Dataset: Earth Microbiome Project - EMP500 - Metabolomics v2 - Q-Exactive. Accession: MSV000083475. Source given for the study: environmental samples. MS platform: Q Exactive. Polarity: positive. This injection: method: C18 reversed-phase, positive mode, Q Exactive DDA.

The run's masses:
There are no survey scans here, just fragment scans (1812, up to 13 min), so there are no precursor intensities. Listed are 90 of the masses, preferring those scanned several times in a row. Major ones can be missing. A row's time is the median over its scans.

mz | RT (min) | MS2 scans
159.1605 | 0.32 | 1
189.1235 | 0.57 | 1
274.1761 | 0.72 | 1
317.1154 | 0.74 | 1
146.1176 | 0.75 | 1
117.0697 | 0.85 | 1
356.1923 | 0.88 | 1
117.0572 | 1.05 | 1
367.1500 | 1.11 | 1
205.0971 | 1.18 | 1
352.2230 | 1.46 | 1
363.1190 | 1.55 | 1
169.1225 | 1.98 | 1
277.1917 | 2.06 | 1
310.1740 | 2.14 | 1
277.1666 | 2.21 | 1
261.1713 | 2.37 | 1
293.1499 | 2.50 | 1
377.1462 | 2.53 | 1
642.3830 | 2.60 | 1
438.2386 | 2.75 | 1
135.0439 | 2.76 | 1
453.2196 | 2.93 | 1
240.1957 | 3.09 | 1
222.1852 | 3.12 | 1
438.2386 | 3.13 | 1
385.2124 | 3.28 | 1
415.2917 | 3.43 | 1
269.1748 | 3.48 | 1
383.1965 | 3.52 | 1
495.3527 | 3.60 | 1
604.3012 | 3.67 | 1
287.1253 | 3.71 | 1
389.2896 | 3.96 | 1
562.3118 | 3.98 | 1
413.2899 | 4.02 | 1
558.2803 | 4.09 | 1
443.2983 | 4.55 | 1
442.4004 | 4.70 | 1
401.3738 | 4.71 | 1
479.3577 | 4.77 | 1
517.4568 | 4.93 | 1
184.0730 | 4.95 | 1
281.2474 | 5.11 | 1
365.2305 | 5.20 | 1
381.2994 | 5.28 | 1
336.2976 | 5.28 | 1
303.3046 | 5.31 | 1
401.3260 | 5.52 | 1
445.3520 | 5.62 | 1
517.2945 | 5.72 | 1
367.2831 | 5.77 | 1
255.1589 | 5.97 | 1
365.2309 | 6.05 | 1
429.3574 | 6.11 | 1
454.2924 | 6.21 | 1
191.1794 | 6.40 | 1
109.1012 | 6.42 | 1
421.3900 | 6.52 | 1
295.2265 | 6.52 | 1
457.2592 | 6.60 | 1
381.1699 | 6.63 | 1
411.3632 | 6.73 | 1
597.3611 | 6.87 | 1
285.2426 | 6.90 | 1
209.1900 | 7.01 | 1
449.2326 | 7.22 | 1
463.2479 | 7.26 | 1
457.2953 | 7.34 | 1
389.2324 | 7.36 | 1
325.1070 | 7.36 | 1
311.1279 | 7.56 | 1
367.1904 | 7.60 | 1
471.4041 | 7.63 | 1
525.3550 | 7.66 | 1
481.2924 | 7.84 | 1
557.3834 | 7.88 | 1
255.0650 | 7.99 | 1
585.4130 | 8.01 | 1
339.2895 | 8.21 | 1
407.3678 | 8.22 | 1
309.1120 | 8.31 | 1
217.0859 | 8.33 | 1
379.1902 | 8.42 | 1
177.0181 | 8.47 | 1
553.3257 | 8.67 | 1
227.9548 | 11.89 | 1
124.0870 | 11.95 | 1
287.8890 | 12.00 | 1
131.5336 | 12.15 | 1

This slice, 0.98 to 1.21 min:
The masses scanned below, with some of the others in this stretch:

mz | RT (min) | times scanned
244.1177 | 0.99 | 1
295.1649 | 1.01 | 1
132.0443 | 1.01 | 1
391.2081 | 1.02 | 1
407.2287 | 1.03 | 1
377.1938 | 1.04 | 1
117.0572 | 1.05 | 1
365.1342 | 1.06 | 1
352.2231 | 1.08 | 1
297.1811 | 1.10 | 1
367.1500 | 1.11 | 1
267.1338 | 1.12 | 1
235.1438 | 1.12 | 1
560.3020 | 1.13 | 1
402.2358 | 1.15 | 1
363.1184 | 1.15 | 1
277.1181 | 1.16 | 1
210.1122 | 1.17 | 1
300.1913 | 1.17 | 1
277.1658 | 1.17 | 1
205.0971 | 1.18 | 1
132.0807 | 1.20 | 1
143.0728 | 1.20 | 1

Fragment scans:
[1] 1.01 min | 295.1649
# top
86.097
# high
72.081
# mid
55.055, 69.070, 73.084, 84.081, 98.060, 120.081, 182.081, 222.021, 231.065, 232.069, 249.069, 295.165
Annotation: Ion C15H23N2O4+, likely [M+H]+ of C15H22N2O4; structure open. Estimated probability 0.88. Class: Carboxylic acids and derivatives.
Candidates for C15H22N2O4 [M+H]+, with the chance of each:
0.16 H-Leu-Tyr-OH, CC(C)CC(N)C(=O)NC(Cc1ccc(O)cc1)C(=O)O
0.09 Ile-Tyr, CCC(C)C(N)C(=O)NC(Cc1ccc(O)cc1)C(=O)O
0.75 other
Peak assignments:
295.165: precursor
182.081: C9H12NO3+
120.081: C8H10N+
98.060: C5H8NO+
86.097: C5H12N+
84.081: C5H10N+
72.081: C4H10N+
69.070: C5H9+
55.055: C4H7+

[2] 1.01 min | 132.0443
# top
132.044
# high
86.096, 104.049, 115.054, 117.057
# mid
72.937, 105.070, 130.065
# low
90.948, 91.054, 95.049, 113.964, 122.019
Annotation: Best ion formula, uncertain: C8H6NO+. May be an in-source fragment.

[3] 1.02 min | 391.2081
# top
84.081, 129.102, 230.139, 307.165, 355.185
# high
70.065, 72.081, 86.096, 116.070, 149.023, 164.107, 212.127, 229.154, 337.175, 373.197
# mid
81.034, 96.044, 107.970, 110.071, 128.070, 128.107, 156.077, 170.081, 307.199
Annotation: Ion C17H31N2O8+, likely [M+H]+ of C17H30N2O8; structure open. Estimated probability 0.93. Class: Carboxylic acids and derivatives.
Candidates for C17H30N2O8 [M+H]+, with the chance of each:
0.15 CC(C)CC(NCC(=O)C(O)C(O)C(O)CO)C(=O)N1CCCC1C(=O)O (in silico)
0.85 other
Peak assignments:
373.197: C17H29N2O7+
355.185: C17H27N2O6+
337.175: C17H25N2O5+
307.165: C16H23N2O4+
230.139: C11H20NO4+
229.154: C11H21N2O3+
212.127: C11H18NO3+
170.081: C8H12NO3+
164.107: C10H14NO+
149.023: C8H5O3+
129.102: C6H13N2O+
128.107: C7H14NO+
128.070: C6H10NO2+
116.070: C5H10NO2+
96.044: C5H6NO+
86.096: C5H12N+
84.081: C5H10N+
81.034: C5H5O+
72.081: C4H10N+
70.065: C4H8N+

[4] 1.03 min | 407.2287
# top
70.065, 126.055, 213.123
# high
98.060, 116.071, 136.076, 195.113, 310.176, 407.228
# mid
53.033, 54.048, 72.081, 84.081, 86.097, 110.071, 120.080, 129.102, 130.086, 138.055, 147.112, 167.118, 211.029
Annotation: Ion C20H31N4O5+, likely [M+H]+ of C20H30N4O5; structure open. Estimated probability 0.90.
Candidates for C20H30N4O5 [M+H]+, with the chance of each:
0.22 O=C(O)C1CCCN1C(=O)C1CCCN1C(=O)C1CCCN1C(=O)C1CCCN1 (in silico)
0.78 other
Peak assignments:
407.228: precursor
310.176: C15H24N3O4+
213.123: C10H17N2O3+
195.113: C10H15N2O2+
167.118: C9H15N2O+
147.112: C6H15N2O2+
138.055: C7H8NO2+
136.076: C8H10NO+
130.086: C6H12NO2+
129.102: C6H13N2O+
126.055: C6H8NO2+
120.080: C8H10N+
116.071: C5H10NO2+
110.071: C5H8N3+
98.060: C5H8NO+
86.097: C5H12N+
84.081: C5H10N+
72.081: C4H10N+
70.065: C4H8N+

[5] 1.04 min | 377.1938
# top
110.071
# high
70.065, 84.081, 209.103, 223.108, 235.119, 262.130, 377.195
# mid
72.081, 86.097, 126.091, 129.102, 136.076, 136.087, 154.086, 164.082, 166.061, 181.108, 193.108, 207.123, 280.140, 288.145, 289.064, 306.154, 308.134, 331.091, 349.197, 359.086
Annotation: By mass alone: 154.086 C8H12NO2+, 136.087 C7H10N3+, 129.102 C6H13N2O+, 110.071 C5H8N3+, 86.097 C5H12N+, 84.081 C5H10N+, 72.081 C4H10N+, 70.065 C4H8N+. Often a marker: 110.071 (histidine immonium), 84.081 (lysine or pipecolate immonium), 70.065 (proline immonium); isomers are possible. No formula scored well. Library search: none.

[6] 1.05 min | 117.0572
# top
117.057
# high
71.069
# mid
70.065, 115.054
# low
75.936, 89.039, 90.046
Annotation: By mass alone: 89.039 C7H5+. No formula scored well. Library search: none.

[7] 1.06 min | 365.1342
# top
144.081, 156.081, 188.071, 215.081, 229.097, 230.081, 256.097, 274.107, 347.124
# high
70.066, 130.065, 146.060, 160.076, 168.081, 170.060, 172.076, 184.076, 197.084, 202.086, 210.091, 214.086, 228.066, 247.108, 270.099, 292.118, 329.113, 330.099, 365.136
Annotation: C17H21N2O7+ fits the precursor's mass; [M+H]+ of C17H20N2O7. Structure not assigned.
Peak assignments:
365.136: precursor
347.124: C17H19N2O6+
329.113: C17H17N2O5+
292.118: C15H18NO5+
274.107: C15H16NO4+
270.099: C15H14N2O3+•
256.097: C15H14NO3+
247.108: C13H15N2O3+
230.081: C13H12NO3+
229.097: C13H13N2O2+
228.066: C13H10NO3+
215.081: C12H11N2O2+
214.086: C13H12NO2+
210.091: C14H12NO+
202.086: C12H12NO2+
197.084: C13H11NO+•
188.071: C11H10NO2+
184.076: C12H10NO+
172.076: C11H10NO+
170.060: C11H8NO+
168.081: C12H10N+
160.076: C10H10NO+
156.081: C11H10N+
146.060: C9H8NO+
144.081: C10H10N+
130.065: C9H8N+
70.066: C4H8N+

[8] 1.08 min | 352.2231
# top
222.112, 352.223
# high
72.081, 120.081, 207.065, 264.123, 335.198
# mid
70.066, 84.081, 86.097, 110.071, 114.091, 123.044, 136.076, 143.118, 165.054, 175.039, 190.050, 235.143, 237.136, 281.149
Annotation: Ion C18H30N3O4+, likely [M+H]+ of C18H29N3O4; structure open. Estimated probability 0.96.
Candidates for C18H29N3O4 [M+H]+, with the chance of each:
0.08 COc1cc(C=CC(=O)NCCCCNCCCN)cc(OC)c1O
0.05 COc1cc(C=CC(=O)NCCCNCCCCN)cc(OC)c1O (in silico)
0.04 CC(=O)NCCCCNCCCNC(=O)CCc1ccc(O)c(O)c1 (in silico)
0.83 other
Peak assignments:
352.223: precursor
264.123: C14H18NO4+
222.112: C12H16NO3+
207.065: C11H11O4+
190.050: C10H8NO3+
175.039: C10H7O3+
165.054: C9H9O3+
143.118: C7H15N2O+
136.076: C8H10NO+
123.044: C7H7O2+
120.081: C8H10N+
114.091: C6H12NO+
110.071: C5H8N3+
86.097: C5H12N+
84.081: C5H10N+
72.081: C4H10N+
70.066: C4H8N+

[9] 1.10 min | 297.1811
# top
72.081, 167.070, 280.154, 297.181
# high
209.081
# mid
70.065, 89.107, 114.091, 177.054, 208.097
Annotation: Ion C15H25N2O4+, likely [M+H]+ of C15H24N2O4; structure open. Estimated probability 0.98. Class: Phenols.
Candidates for C15H24N2O4 [M+H]+, with the chance of each:
0.16 COc1cc(CCC(=O)NCCCCN)cc(OC)c1O (in silico)
0.84 other
Peak assignments:
297.181: precursor
280.154: C15H22NO4+
209.081: C11H13O4+
208.097: C11H14NO3+
167.070: C9H11O3+
114.091: C6H12NO+
89.107: C4H13N2+
72.081: C4H10N+
70.065: C4H8N+

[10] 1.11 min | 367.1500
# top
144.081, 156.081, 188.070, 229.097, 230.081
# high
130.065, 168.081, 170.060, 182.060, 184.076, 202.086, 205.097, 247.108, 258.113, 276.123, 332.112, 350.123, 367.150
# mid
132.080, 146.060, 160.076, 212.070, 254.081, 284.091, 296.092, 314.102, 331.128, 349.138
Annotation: C17H22N2O7, [M+H]+: 1-beta-D-Glucopyranosyl-L-tryptophan or an isomer (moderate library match). NC(Cc1cn(C2OC(CO)C(O)C(O)C2O)c2ccccc12)C(=O)O.
Peak assignments:
367.150: precursor
332.112: C17H18NO6+
314.102: C17H16NO5+
276.123: C15H18NO4+
258.113: C15H16NO3+
230.081: C13H12NO3+
229.097: C13H13N2O2+
202.086: C12H12NO2+
188.070: C11H10NO2+
184.076: C12H10NO+
182.060: C12H8NO+
170.060: C11H8NO+
168.081: C12H10N+
160.076: C10H10NO+
156.081: C11H10N+
146.060: C9H8NO+
144.081: C10H10N+
132.080: C9H10N+
130.065: C9H8N+

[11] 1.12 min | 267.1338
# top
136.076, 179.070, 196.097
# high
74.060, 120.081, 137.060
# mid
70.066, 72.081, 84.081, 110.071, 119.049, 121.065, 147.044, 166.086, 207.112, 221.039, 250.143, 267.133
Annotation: Tentatively COC(=O)C(Cc1ccc(O)cc1)NC(=O)C(C)N or a related isomer (C13H18N2O4, [M+H]+). Estimated probability 0.52.
Candidates for C13H18N2O4 [M+H]+, with the chance of each:
0.40 COC(=O)C(Cc1ccc(O)cc1)NC(=O)C(C)N
0.60 other
Peak assignments:
267.133: precursor
207.112: C11H15N2O2+
196.097: C10H14NO3+
179.070: C10H11O3+
166.086: C9H12NO2+
147.044: C9H7O2+
137.060: C8H9O2+
136.076: C8H10NO+
121.065: C8H9O+
120.081: C8H10N+
119.049: C8H7O+
84.081: C5H10N+
74.060: C3H8NO+
72.081: C4H10N+
70.066: C4H8N+

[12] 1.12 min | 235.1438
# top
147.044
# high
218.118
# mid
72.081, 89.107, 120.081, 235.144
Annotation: Likely Coumaroyl putrescin, NCCCCNC(=O)C=Cc1ccc(O)cc1 (C13H18N2O2, [M+H]+). Estimated probability 0.71. Class: Cinnamic acids and derivatives.
Candidates for C13H18N2O2 [M+H]+, with the chance of each:
0.71 Coumaroyl putrescin, NCCCCNC(=O)C=Cc1ccc(O)cc1
0.29 other
Peak assignments:
235.144: precursor
218.118: C13H16NO2+
147.044: C9H7O2+ coumaroyl acylium
120.081: C8H10N+
89.107: C4H13N2+ (*NCCCCN)
72.081: C4H10N+ (*CCCCN)

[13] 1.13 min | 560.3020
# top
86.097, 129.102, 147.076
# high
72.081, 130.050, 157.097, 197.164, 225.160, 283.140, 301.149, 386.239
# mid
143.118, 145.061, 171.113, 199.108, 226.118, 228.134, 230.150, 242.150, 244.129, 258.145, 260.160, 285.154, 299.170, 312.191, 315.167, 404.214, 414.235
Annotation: By mass alone: 171.113 C8H15N2O2+, 157.097 C7H13N2O2+, 147.076 C5H11N2O3+, 145.061 C5H9N2O3+, 143.118 C7H15N2O+, 130.050 C5H8NO3+, 129.102 C6H13N2O+, 86.097 C5H12N+, 72.081 C4H10N+. Often a marker: 86.097 (leucine or isoleucine immonium); isomers are possible. No formula scored well. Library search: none.

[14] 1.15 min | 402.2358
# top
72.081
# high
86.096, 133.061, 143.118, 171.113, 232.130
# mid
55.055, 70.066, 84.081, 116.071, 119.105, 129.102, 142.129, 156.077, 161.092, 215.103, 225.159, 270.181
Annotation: Ion C17H32N5O6+, likely [M+H]+ of C17H31N5O6; structure open. Estimated probability 0.98. Class: Polypeptides.
Candidates for C17H31N5O6 [M+H]+, with the chance of each:
0.10 CCC(C)C(N)C(=O)NCC(=O)NC(C(=O)NC(CC(N)=O)C(=O)O)C(C)C (in silico)
0.06 CC(C)CC(N)C(=O)NCC(=O)NC(C(=O)NC(CC(N)=O)C(=O)O)C(C)C (in silico)
0.84 other
Peak assignments:
270.181: C13H24N3O3+
232.130: C9H18N3O4+
225.159: C12H21N2O2+
215.103: C9H15N2O4+
171.113: C8H15N2O2+
161.092: C6H13N2O3+
156.077: C6H10N3O2+
143.118: C7H15N2O+
133.061: C4H9N2O3+
129.102: C6H13N2O+
116.071: C5H10NO2+
86.096: C5H12N+
84.081: C5H10N+
72.081: C4H10N+
70.066: C4H8N+
55.055: C4H7+

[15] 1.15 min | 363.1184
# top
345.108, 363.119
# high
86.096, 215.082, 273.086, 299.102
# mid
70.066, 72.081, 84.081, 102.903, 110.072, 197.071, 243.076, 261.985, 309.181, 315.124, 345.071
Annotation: Best ion formula, uncertain: C17H19N2O7+. Estimated probability 0.64.
Peak assignments:
363.119: precursor
345.108: C17H17N2O6+
299.102: C16H15N2O4+
273.086: C14H13N2O4+
243.076: C13H11N2O3+
215.082: C12H11N2O2+
197.071: C12H9N2O+
86.096: C5H12N+
84.081: C5H10N+
72.081: C4H10N+
70.066: C4H8N+

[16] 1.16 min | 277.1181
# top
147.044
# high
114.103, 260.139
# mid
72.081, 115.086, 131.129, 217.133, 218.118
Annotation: Ion C14H17N2O4+, likely [M+H]+ of C14H16N2O4; structure open. Estimated probability 0.75.
Peak assignments:
218.118: C13H16NO2+
147.044: C9H7O2+
115.086: C5H11N2O+
72.081: C4H10N+

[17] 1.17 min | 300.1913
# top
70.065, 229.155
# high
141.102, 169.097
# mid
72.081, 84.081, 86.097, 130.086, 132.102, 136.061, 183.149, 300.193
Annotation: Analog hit: diprotin A | CCC(C)C(N)C(=O)N1CCCC1C(=O)NC(C(=O)O)C(C)CC | [M+H]+ | delta -42.0470 | -C3H6. Formula C14H25N3O4, [M+H]+. The link is tentative.
Peak assignments:
300.193: precursor
229.155: C11H21N2O3+
183.149: C10H19N2O+
169.097: C8H13N2O2+
141.102: C7H13N2O+
132.102: C6H14NO2+
86.097: C5H12N+
84.081: C5H10N+
72.081: C4H10N+
70.065: C4H8N+

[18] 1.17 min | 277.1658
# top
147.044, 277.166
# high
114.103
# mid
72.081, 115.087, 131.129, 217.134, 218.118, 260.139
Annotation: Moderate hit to Coumaroyl agmatine, NC(N)=NCCCCNC(=O)C=Cc1ccc(O)cc1; C14H20N4O2 as [M+H]+. The formula is firmer than the structure. Compound class: Phenylpropanoids and polyketides > Cinnamic acids and derivatives.
Peak assignments:
277.166: precursor
260.139: C14H18N3O2+
218.118: C13H16NO2+
217.134: C13H17N2O+
147.044: C9H7O2+
131.129: C5H15N4+
115.087: C5H11N2O+
114.103: C5H12N3+
72.081: C4H10N+

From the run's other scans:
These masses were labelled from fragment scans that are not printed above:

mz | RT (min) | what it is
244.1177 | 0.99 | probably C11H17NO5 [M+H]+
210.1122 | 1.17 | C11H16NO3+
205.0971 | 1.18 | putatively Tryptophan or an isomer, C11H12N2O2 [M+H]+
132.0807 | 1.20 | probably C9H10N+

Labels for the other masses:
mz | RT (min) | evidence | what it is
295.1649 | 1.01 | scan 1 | probably C15H22N2O4 [M+H]+
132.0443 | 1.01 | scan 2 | tentatively C8H6NO+
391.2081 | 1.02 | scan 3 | probably C17H30N2O8 [M+H]+
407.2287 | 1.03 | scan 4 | probably C20H30N4O5 [M+H]+
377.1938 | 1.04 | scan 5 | not assigned
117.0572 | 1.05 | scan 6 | not assigned
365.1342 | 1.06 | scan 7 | probably C17H20N2O7 [M+H]+
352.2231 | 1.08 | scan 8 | probably C18H29N3O4 [M+H]+
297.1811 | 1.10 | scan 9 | probably C15H24N2O4 [M+H]+
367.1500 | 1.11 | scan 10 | tentatively 1-beta-D-Glucopyranosyl-L-tryptophan or an isomer, C17H22N2O7 [M+H]+
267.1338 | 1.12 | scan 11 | tentatively COC(=O)C(Cc1ccc(O)cc1)NC(=O)C(C)N or an isomer, C13H18N2O4 [M+H]+
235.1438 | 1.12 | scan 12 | likely Coumaroyl putrescin, C13H18N2O2 [M+H]+
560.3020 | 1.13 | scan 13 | not assigned
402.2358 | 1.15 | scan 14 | probably C17H31N5O6 [M+H]+
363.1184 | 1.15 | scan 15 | tentatively C17H19N2O7+
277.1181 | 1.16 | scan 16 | probably C14H16N2O4 [M+H]+
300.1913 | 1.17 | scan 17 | probably C14H25N3O4 [M+H]+
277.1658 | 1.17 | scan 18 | tentatively Coumaroyl agmatine or an isomer, C14H20N4O2 [M+H]+
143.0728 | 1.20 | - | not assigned